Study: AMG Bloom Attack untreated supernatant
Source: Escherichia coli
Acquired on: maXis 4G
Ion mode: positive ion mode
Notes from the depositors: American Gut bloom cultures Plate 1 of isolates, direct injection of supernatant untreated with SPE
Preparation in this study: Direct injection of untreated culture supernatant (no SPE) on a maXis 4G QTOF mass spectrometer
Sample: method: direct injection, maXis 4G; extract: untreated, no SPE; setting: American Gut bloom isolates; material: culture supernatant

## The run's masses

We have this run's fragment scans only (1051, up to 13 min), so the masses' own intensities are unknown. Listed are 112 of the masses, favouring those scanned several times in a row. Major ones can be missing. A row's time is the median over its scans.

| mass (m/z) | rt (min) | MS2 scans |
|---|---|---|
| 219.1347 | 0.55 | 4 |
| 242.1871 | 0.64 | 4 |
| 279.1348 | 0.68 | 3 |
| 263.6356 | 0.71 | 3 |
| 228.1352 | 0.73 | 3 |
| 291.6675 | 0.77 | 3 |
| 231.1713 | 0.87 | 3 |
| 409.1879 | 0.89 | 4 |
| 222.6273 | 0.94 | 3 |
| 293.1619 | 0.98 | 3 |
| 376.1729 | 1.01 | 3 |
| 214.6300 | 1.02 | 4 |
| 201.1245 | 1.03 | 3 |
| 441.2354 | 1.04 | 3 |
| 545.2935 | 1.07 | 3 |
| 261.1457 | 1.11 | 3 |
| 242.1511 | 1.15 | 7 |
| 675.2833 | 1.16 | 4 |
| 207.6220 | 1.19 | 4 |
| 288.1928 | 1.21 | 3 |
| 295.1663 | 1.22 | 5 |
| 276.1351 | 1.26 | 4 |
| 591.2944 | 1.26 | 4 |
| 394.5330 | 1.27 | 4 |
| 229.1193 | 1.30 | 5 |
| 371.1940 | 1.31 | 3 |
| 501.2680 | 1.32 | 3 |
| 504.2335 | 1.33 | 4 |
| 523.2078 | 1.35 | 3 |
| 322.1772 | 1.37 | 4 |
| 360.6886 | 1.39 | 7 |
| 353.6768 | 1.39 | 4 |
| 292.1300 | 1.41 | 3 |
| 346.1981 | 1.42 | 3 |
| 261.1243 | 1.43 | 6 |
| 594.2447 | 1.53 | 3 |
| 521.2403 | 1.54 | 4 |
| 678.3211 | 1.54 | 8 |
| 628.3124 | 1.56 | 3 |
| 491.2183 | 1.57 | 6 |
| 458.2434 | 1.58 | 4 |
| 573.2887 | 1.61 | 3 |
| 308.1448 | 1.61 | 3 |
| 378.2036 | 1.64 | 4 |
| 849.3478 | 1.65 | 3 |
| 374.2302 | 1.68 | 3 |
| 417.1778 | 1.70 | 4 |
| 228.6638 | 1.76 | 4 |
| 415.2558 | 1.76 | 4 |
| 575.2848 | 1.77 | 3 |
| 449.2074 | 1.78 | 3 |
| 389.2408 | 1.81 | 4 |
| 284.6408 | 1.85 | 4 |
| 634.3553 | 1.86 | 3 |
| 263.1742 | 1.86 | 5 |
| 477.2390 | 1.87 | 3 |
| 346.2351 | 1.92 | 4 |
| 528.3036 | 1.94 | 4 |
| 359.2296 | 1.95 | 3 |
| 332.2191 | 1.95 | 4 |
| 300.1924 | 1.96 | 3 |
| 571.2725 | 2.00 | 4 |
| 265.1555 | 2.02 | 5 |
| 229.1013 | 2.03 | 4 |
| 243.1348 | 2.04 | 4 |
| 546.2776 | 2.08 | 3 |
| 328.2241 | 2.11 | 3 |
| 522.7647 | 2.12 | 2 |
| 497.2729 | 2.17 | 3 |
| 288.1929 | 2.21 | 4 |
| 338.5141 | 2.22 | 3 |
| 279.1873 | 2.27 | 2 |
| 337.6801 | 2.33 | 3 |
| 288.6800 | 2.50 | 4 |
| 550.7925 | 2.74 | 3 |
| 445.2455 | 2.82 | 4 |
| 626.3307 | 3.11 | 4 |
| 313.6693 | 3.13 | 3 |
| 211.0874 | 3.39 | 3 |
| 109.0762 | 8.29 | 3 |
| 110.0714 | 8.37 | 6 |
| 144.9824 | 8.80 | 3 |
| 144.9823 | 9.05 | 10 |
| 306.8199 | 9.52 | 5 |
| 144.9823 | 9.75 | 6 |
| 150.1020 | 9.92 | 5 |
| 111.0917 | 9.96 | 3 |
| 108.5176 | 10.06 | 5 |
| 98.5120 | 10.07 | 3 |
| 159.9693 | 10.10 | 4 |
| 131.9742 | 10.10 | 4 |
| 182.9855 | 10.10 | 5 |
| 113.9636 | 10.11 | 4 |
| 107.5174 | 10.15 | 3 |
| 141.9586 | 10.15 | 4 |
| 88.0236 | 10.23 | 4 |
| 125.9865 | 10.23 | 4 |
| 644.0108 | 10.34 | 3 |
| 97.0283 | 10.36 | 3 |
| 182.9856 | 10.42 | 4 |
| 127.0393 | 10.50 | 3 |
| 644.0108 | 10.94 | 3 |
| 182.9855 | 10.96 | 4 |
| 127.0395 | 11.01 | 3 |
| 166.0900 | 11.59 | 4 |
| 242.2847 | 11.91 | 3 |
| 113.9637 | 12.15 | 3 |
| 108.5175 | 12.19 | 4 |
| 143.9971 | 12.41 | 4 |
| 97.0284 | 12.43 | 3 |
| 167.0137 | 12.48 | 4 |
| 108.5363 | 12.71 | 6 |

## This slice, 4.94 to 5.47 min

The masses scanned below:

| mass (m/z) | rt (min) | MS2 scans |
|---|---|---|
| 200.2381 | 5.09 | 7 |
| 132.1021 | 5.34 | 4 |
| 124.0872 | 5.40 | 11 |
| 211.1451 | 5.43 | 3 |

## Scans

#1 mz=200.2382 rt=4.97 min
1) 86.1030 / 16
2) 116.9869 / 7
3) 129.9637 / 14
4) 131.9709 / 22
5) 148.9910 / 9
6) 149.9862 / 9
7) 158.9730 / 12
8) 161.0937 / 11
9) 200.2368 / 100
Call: Ion formula probably C13H30N+.

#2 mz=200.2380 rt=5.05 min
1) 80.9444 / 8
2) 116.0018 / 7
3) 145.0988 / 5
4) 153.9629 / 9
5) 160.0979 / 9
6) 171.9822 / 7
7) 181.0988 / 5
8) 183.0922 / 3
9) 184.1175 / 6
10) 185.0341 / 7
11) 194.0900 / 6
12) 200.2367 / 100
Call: Ion formula probably C13H30N+.

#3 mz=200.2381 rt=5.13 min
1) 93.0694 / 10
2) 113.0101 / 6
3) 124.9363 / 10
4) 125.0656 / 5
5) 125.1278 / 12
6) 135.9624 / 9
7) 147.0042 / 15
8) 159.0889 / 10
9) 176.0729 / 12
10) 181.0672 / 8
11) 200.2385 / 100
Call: Ion formula probably C13H30N+.

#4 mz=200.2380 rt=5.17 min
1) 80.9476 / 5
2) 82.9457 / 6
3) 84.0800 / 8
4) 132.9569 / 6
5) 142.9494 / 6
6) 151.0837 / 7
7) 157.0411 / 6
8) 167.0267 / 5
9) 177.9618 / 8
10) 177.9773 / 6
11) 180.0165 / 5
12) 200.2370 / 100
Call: Ion formula probably C13H30N+.

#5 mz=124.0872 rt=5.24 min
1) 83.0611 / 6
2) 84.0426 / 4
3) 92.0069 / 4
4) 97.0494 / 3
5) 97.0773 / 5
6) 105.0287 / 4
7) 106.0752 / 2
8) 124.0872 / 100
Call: The ion is C6H10N3+.

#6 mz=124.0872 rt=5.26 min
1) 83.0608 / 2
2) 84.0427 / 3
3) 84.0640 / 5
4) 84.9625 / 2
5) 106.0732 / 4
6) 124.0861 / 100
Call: The ion is C6H10N3+.

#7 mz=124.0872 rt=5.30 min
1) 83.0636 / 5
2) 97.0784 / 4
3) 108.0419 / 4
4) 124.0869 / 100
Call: The ion is C6H10N3+.

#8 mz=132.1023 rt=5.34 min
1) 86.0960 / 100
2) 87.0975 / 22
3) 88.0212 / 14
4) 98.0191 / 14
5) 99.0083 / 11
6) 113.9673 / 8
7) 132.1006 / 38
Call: Likely formula C6H13NO2 ([M+H]+, ion C6H14NO2+). Class: Carboxylic acids and derivatives. A better scan would help confirm this.
Ranked candidates for C6H13NO2 [M+H]+:
  31% Leucine, CC(C)CC(N)C(=O)O
  69% not listed
Annotated peaks:
  86.0960 C5H12N+ (CH2O2 lost)

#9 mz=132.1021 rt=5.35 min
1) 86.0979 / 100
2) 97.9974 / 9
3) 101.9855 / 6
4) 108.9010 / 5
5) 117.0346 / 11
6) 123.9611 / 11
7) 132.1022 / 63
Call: The ion is C6H14NO2+. A better scan would help confirm this.

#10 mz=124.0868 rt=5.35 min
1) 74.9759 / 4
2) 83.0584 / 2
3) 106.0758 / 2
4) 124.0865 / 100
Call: The ion is C6H10N3+. A better scan would help confirm this.

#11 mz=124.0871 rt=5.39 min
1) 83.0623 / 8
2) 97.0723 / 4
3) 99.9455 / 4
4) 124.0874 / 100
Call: Ion formula probably C6H10N3+.

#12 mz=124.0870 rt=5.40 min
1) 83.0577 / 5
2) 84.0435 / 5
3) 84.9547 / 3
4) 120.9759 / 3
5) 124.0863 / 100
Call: Ion formula probably C6H10N3+.

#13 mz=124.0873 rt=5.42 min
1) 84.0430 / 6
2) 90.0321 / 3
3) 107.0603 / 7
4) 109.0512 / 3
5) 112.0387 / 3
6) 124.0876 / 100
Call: Likely formula C6H9N3 ([M+H]+, ion C6H10N3+).

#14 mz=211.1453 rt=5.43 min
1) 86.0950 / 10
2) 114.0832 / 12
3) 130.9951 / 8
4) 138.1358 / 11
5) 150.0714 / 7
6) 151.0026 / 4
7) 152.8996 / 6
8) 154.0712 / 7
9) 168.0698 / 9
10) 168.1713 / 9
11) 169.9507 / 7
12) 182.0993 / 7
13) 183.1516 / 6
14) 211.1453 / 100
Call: The ion is C11H19N2O2+. A better scan would help confirm this.

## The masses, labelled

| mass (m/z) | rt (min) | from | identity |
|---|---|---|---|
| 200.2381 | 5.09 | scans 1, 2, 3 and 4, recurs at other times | tentatively C13H30N+ (perhaps background, or a peak's tail) |
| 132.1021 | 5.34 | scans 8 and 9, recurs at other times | probably C6H13NO2 [M+H]+ (perhaps background, or a peak's tail) |
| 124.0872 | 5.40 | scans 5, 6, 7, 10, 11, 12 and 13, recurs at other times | probably C6H9N3 [M+H]+ (perhaps background, or a peak's tail) |
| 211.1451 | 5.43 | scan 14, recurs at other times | probably C11H19N2O2+ (perhaps background, or a peak's tail) |